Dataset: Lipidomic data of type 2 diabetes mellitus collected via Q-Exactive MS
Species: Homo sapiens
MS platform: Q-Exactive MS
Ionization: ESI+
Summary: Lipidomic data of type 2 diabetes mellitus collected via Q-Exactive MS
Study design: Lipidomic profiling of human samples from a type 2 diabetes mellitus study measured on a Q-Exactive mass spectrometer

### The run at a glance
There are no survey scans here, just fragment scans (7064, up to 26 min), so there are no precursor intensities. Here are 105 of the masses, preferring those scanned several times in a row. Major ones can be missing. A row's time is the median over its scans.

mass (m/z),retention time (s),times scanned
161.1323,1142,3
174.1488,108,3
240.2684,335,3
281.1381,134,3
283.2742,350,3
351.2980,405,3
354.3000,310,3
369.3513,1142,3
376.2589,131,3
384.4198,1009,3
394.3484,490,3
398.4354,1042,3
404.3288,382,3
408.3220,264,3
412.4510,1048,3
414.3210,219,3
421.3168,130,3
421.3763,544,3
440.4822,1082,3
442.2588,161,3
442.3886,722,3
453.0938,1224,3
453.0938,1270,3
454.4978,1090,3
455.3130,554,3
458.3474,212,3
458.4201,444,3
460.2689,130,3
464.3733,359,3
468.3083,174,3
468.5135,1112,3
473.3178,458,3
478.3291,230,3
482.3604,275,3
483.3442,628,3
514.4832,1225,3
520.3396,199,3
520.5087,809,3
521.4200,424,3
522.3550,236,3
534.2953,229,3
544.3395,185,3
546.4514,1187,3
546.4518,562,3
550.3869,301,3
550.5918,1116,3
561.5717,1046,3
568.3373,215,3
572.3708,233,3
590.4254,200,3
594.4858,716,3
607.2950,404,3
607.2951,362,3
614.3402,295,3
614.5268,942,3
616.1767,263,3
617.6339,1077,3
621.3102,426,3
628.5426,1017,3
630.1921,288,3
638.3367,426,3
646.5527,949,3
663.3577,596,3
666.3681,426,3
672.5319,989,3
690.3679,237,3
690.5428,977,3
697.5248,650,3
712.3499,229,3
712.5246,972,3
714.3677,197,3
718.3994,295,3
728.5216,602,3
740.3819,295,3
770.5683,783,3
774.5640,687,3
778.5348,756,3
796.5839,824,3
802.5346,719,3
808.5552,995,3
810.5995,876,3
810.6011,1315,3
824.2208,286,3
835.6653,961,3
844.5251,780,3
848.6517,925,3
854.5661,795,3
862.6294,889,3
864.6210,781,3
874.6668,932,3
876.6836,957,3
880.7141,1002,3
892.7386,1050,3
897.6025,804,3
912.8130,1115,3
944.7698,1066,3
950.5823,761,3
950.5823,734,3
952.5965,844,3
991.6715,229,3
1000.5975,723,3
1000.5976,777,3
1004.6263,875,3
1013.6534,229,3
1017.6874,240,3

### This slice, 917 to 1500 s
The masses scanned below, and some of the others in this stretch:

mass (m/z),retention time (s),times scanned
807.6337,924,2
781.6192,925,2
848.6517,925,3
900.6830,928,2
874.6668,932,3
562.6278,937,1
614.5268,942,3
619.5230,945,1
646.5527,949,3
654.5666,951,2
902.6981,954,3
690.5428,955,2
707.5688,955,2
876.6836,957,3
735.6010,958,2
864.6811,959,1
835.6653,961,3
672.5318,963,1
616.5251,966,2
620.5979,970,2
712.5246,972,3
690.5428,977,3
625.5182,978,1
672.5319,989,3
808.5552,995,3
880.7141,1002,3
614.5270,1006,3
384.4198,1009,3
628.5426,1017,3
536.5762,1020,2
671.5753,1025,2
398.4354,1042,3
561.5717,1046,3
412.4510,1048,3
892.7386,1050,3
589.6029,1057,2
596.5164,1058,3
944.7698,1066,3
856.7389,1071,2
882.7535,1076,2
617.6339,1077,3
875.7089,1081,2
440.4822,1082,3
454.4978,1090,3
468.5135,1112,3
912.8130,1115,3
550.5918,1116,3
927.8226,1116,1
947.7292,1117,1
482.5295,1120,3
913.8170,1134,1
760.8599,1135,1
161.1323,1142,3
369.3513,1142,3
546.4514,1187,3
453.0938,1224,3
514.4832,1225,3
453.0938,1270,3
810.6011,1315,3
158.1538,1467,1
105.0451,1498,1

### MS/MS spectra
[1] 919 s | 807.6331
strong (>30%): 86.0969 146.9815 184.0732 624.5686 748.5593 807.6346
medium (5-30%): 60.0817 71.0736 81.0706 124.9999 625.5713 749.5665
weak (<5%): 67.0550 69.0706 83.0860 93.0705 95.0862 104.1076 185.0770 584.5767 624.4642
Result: Best ion formula, uncertain: C45H89N2NaO6P+. (p = 0.77).
Annotated peaks:
- 60.0817: C3H10N+
- 67.0550: C5H7+
- 81.0706: C6H9+
- 86.0969: C5H12N+
- 146.9815: C2H5NaO4P+
- 624.5686: C40H75NNaO2+
- 807.6346: C45H89N2NaO6P+ (precursor)

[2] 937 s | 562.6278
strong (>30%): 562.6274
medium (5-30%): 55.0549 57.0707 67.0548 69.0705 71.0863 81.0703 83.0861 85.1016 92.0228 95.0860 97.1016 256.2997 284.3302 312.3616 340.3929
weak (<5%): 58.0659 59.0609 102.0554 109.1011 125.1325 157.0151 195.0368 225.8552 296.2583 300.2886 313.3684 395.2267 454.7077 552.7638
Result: Best ion formula, uncertain: C39H80N+. (p = 0.62).
Annotated peaks:
- 55.0549: C4H7+
- 57.0707: C4H9+
- 58.0659: C3H8N+
- 67.0548: C5H7+
- 69.0705: C5H9+
- 71.0863: C5H11+
- 81.0703: C6H9+
- 83.0861: C6H11+
- 85.1016: C6H13+
- 95.0860: C7H11+
- 97.1016: C7H13+
- 109.1011: C8H13+
- 125.1325: C9H17+
- 256.2997: C17H38N+
- 562.6274: C39H80N+ (precursor)

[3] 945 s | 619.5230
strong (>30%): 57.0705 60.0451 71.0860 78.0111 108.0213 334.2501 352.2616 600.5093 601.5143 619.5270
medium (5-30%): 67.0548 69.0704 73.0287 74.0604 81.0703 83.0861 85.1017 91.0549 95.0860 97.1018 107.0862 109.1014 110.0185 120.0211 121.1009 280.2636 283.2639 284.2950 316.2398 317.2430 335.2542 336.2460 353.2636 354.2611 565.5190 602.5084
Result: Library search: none. No confident formula. Precursor loses H2O to 601.5143. Small ions: 109.1014 C8H13+, 107.0862 C8H11+, 97.1018 C7H13+, 95.0860 C7H11+, 91.0549 C7H7+, 85.1017 C6H13+, 83.0861 C6H11+, 81.0703 C6H9+, 74.0604 C3H8NO+, 73.0287 C3H5O2+, 71.0860 C5H11+, 69.0704 C5H9+, 67.0548 C5H7+, 57.0705 C4H9+.

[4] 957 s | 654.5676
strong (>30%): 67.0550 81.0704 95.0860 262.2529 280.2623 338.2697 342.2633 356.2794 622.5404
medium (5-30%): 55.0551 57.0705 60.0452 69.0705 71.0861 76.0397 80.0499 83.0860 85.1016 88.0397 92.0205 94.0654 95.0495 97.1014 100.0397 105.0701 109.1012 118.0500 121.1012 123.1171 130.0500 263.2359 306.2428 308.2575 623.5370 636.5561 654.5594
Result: Best ion formula, uncertain: C39H76NO6+. (p = 0.74).
Annotated peaks:
- 55.0551: C4H7+
- 57.0705: C4H9+
- 60.0452: C2H6NO+
- 67.0550: C5H7+
- 69.0705: C5H9+
- 71.0861: C5H11+
- 76.0397: C2H6NO2+
- 80.0499: C5H6N+
- 81.0704: C6H9+
- 83.0860: C6H11+
- 85.1016: C6H13+
- 88.0397: C3H6NO2+
- 94.0654: C6H8N+
- 95.0495: C6H7O+
- 95.0860: C7H11+
- 97.1014: C7H13+
- 100.0397: C4H6NO2+
- 105.0701: C8H9+
- 109.1012: C8H13+
- 118.0500: C4H8NO3+
- 121.1012: C9H13+
- 123.1171: C9H15+
- 130.0500: C5H8NO3+
- 262.2529: C18H32N+
- 306.2428: C19H32NO2+
- 338.2697: C20H36NO3+
- 356.2794: C20H38NO4+
- 622.5404: C38H72NO5+ (loss of CH4O)
- 636.5561: C39H74NO5+ (loss of H2O)

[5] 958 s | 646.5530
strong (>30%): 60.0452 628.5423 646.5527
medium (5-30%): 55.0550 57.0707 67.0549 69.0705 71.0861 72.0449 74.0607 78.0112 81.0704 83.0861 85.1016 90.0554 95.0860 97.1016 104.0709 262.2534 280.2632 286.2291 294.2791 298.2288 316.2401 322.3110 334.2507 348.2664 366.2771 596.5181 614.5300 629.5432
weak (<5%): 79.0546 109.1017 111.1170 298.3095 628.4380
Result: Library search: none. No confident formula. Precursor loses CH4O to 614.5300. Small ions: 104.0709 C4H10NO2+, 97.1016 C7H13+, 95.0860 C7H11+, 90.0554 C3H8NO2+, 85.1016 C6H13+, 83.0861 C6H11+, 81.0704 C6H9+, 74.0607 C3H8NO+, 72.0449 C3H6NO+, 71.0861 C5H11+, 69.0705 C5H9+, 67.0549 C5H7+.

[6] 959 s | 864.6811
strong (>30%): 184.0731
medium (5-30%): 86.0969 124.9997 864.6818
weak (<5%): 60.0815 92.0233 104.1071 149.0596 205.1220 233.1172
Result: Formula only (level 4): ion C51H95NO7P+; adduct uncertain.
Annotated peaks:
- 86.0969: C5H12N+
- 124.9997: C2H6O4P+
- 149.0596: C9H9O2+
- 184.0731: C5H15NO4P+
- 864.6818: C51H95NO7P+ (precursor)

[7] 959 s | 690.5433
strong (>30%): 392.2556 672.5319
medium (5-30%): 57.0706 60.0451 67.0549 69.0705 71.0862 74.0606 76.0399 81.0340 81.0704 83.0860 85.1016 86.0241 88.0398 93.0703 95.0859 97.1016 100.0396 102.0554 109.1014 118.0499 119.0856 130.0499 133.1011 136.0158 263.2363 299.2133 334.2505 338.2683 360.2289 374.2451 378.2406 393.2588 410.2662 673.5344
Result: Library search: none. No confident formula. Small ions: 133.1011 C10H13+, 130.0499 C5H8NO3+, 119.0856 C9H11+, 118.0499 C4H8NO3+, 109.1014 C8H13+, 102.0554 C4H8NO2+, 100.0396 C4H6NO2+, 97.1016 C7H13+, 95.0859 C7H11+, 93.0703 C7H9+, 88.0398 C3H6NO2+, 86.0241 C3H4NO2+, 85.1016 C6H13+, 83.0860 C6H11+, 81.0704 C6H9+, 81.0340 C5H5O+, 76.0399 C2H6NO2+, 74.0606 C3H8NO+, 71.0862 C5H11+, 69.0705 C5H9+, 67.0549 C5H7+.

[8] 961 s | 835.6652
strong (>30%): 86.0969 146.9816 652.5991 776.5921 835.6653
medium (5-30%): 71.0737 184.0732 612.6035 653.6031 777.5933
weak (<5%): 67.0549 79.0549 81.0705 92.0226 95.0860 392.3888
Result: Composition C47H93N2NaO6P+; not identified further.

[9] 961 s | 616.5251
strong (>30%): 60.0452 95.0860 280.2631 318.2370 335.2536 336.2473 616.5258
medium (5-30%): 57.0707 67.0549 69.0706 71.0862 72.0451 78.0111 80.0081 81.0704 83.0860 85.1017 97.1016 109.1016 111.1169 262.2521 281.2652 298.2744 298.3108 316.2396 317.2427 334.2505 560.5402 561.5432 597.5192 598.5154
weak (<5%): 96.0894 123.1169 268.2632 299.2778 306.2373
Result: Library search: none. No confident formula. Precursor loses H2O to 598.5154. Small ions: 123.1169 C9H15+, 111.1169 C8H15+, 109.1016 C8H13+, 97.1016 C7H13+, 95.0860 C7H11+, 85.1017 C6H13+, 83.0860 C6H11+, 81.0704 C6H9+, 72.0451 C3H6NO+, 71.0862 C5H11+, 69.0706 C5H9+, 67.0549 C5H7+.

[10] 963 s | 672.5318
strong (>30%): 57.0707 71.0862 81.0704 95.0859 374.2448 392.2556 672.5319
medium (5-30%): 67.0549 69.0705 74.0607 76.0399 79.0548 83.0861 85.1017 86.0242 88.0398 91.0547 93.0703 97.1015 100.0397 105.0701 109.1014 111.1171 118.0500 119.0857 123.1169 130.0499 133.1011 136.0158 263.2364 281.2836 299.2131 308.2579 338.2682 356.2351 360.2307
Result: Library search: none. No confident formula. Small ions: 133.1011 C10H13+, 130.0499 C5H8NO3+, 123.1169 C9H15+, 119.0857 C9H11+, 118.0500 C4H8NO3+, 111.1171 C8H15+, 109.1014 C8H13+, 105.0701 C8H9+, 100.0397 C4H6NO2+, 97.1015 C7H13+, 95.0859 C7H11+, 93.0703 C7H9+, 91.0547 C7H7+, 88.0398 C3H6NO2+, 86.0242 C3H4NO2+, 85.1017 C6H13+, 83.0861 C6H11+, 81.0704 C6H9+, 79.0548 C6H7+, 76.0399 C2H6NO2+, 74.0607 C3H8NO+, 71.0862 C5H11+, 69.0705 C5H9+, 67.0549 C5H7+.

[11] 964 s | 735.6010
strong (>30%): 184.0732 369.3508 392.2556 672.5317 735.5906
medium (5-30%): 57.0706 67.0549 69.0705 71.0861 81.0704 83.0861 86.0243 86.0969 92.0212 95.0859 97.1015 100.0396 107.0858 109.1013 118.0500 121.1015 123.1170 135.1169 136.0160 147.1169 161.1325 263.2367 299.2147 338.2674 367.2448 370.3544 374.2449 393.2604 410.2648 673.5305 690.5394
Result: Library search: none. No confident formula. Small ions: 161.1325 C12H17+, 147.1169 C11H15+, 135.1169 C10H15+, 123.1170 C9H15+, 121.1015 C9H13+, 118.0500 C4H8NO3+, 109.1013 C8H13+, 107.0858 C8H11+, 100.0396 C4H6NO2+, 97.1015 C7H13+, 95.0859 C7H11+, 86.0969 C5H12N+, 86.0243 C3H4NO2+, 83.0861 C6H11+, 81.0704 C6H9+, 71.0861 C5H11+, 69.0705 C5H9+, 67.0549 C5H7+.

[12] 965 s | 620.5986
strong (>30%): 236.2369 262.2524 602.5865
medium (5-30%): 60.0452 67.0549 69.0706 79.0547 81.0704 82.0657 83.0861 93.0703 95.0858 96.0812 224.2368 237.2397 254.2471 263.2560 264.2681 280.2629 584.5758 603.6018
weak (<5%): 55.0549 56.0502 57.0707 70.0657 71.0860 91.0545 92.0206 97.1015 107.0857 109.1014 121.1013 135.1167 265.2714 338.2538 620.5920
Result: Composition C40H78NO3+; not identified further.

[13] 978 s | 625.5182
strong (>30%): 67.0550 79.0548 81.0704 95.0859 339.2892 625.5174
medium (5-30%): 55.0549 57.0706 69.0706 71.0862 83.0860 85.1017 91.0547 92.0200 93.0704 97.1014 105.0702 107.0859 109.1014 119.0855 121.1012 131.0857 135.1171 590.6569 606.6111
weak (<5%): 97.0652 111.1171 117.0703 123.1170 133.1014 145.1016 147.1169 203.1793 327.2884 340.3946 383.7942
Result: Ion C41H69O4+, likely [M+H-H2O]+ of C41H70O5; structure open. (p = 0.90).
Annotated peaks:
- 55.0549: C4H7+
- 57.0706: C4H9+
- 67.0550: C5H7+
- 69.0706: C5H9+
- 71.0862: C5H11+
- 79.0548: C6H7+
- 81.0704: C6H9+
- 83.0860: C6H11+
- 85.1017: C6H13+
- 91.0547: C7H7+
- 93.0704: C7H9+
- 95.0859: C7H11+
- 97.0652: C6H9O+
- 97.1014: C7H13+
- 105.0702: C8H9+
- 107.0859: C8H11+
- 109.1014: C8H13+
- 111.1171: C8H15+
- 117.0703: C9H9+
- 119.0855: C9H11+
- 121.1012: C9H13+
- 123.1170: C9H15+
- 131.0857: C10H11+
- 133.1014: C10H13+
- 135.1171: C10H15+
- 145.1016: C11H13+
- 147.1169: C11H15+
- 203.1793: C15H23+
- 339.2892: C21H39O3+
- 625.5174: C41H69O4+ (precursor)

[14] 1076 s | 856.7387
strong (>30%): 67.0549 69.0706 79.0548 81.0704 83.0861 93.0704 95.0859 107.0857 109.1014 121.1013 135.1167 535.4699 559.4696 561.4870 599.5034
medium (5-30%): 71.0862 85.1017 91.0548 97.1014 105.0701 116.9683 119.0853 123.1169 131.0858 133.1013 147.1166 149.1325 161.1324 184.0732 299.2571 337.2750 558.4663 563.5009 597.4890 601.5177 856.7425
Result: Best ion formula, uncertain: C54H98NO6+.
Annotated peaks:
- 67.0549: C5H7+
- 69.0706: C5H9+
- 71.0862: C5H11+
- 79.0548: C6H7+
- 81.0704: C6H9+
- 83.0861: C6H11+
- 85.1017: C6H13+
- 91.0548: C7H7+
- 93.0704: C7H9+
- 95.0859: C7H11+
- 97.1014: C7H13+
- 105.0701: C8H9+
- 107.0857: C8H11+
- 109.1014: C8H13+
- 119.0853: C9H11+
- 121.1013: C9H13+
- 123.1169: C9H15+
- 131.0858: C10H11+
- 133.1013: C10H13+
- 135.1167: C10H15+
- 147.1166: C11H15+
- 149.1325: C11H17+
- 161.1324: C12H17+
- 337.2750: C21H37O3+
- 558.4663: C36H62O4+•
- 597.4890: C39H65O4+
- 599.5034: C39H67O4+
- 856.7425: C54H98NO6+ (precursor)

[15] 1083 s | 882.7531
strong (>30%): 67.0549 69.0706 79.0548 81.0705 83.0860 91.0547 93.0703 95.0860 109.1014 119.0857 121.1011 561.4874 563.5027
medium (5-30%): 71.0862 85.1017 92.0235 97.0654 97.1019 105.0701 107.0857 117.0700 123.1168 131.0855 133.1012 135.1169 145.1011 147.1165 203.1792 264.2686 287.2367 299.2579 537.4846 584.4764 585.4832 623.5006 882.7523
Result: Best ion formula, uncertain: C56H100NO6+.
Annotated peaks:
- 67.0549: C5H7+
- 69.0706: C5H9+
- 71.0862: C5H11+
- 79.0548: C6H7+
- 81.0705: C6H9+
- 83.0860: C6H11+
- 85.1017: C6H13+
- 91.0547: C7H7+
- 93.0703: C7H9+
- 95.0860: C7H11+
- 97.0654: C6H9O+
- 97.1019: C7H13+
- 105.0701: C8H9+
- 107.0857: C8H11+
- 109.1014: C8H13+
- 117.0700: C9H9+
- 119.0857: C9H11+
- 121.1011: C9H13+
- 123.1168: C9H15+
- 131.0855: C10H11+
- 133.1012: C10H13+
- 135.1169: C10H15+
- 145.1011: C11H13+
- 147.1165: C11H15+
- 203.1792: C15H23+
- 264.2686: C18H34N+
- 299.2579: C18H35O3+
- 882.7523: C56H100NO6+ (precursor)

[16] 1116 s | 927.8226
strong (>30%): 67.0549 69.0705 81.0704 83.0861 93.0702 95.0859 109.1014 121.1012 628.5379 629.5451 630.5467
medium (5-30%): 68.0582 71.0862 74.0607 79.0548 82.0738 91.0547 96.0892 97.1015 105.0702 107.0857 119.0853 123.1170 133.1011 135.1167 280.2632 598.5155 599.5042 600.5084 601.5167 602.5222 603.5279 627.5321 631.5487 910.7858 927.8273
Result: Composition C59H108NO6+; not identified further. The selected precursor is its M+1 isotope peak. (p = 0.96)

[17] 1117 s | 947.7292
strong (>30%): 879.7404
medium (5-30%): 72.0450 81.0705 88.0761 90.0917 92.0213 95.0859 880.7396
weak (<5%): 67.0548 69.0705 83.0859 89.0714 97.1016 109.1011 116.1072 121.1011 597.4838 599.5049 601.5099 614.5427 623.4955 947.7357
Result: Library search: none. No confident formula. Small ions: 95.0859 C7H11+, 90.0917 C4H12NO+, 88.0761 C4H10NO+, 81.0705 C6H9+, 72.0450 C3H6NO+.

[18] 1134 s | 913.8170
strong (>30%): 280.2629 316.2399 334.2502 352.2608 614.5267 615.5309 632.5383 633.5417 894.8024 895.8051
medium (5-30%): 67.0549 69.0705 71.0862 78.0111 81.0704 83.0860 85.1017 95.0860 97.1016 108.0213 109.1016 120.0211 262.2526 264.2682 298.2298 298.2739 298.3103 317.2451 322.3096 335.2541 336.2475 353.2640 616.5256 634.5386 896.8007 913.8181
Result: Best ion formula, uncertain: C54H109N2O8+. (p = 0.56).
Annotated peaks:
- 67.0549: C5H7+
- 69.0705: C5H9+
- 71.0862: C5H11+
- 81.0704: C6H9+
- 83.0860: C6H11+
- 85.1017: C6H13+
- 95.0860: C7H11+
- 97.1016: C7H13+
- 108.0213: C6H4O2+•
- 109.1016: C8H13+
- 298.2298: C21H30O+•
- 298.2739: C18H36NO2+
- 298.3103: C19H40NO+
- 316.2399: C21H32O2+•
- 334.2502: C21H34O3+•
- 352.2608: C21H36O4+•
- 615.5309: C35H71N2O6+
- 633.5417: C35H73N2O7+
- 913.8181: C54H109N2O8+ (precursor)

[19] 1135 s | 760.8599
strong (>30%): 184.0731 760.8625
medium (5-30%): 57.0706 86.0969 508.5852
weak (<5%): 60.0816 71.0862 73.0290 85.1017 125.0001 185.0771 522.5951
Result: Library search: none. No confident formula. Small ions: 86.0969 C5H12N+, 85.1017 C6H13+, 71.0862 C5H11+.

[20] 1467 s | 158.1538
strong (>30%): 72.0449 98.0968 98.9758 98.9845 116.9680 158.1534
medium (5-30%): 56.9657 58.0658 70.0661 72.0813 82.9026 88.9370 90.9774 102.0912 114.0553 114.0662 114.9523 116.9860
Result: Ion C9H20NO+, likely [M+H]+ of C9H19NO; structure open. Much of the strong signal is not assigned to this ion.

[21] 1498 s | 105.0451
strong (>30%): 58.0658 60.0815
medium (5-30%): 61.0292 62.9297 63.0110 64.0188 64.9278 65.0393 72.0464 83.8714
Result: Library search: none. No confident formula. Small ions: 64.0188 C4H2N+.

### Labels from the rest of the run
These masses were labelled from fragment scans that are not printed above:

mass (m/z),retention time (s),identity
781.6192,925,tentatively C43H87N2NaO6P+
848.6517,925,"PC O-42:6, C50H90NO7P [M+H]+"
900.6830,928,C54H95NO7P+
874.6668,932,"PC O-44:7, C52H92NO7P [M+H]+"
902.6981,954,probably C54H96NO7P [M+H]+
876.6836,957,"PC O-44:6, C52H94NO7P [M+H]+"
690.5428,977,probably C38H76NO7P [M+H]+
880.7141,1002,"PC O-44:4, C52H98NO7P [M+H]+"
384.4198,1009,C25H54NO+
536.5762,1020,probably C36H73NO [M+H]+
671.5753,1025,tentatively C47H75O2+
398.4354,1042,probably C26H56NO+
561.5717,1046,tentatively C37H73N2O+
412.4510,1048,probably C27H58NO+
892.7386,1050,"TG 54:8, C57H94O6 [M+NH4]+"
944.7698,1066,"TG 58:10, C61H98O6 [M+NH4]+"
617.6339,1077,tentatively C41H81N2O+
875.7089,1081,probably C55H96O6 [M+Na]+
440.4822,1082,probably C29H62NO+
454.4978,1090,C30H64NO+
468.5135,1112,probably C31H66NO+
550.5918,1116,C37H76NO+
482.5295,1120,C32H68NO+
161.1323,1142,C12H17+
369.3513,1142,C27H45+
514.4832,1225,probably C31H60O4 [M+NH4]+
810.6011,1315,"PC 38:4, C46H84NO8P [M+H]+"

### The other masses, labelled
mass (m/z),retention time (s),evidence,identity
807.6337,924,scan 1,tentatively C45H89N2NaO6P+
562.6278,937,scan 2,tentatively C39H80N+
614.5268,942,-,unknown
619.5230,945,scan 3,unknown
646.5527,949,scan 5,unknown
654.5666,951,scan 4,tentatively C39H76NO6+
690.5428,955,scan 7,unknown
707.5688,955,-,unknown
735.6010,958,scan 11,unknown
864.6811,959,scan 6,C51H95NO7P+
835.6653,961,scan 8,probably C47H93N2NaO6P+
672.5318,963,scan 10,unknown
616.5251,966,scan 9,unknown
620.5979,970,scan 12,probably C40H78NO3+
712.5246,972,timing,probably [M+Na]+ of the molecule that gives 690.5428 (C38H76NO7P)
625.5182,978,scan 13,probably C41H70O5 [M+H-H2O]+
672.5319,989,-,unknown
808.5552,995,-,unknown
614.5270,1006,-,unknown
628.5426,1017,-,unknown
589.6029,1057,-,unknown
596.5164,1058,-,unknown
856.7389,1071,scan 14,tentatively C54H98NO6+
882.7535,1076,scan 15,tentatively C56H100NO6+
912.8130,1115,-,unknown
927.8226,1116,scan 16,perhaps an isotope peak of C59H108NO6+
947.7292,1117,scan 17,unknown
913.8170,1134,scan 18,tentatively C54H109N2O8+
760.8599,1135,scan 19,unknown
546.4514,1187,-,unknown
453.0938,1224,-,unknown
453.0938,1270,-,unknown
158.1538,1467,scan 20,probably C9H19NO [M+H]+ (the spectrum may be mixed)
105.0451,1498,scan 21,unknown

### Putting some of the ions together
- At 977 s, 2 masses probably come from one molecule, C38H76NO7P: 690.5428 [M+H]+ and 712.5246 [M+Na]+.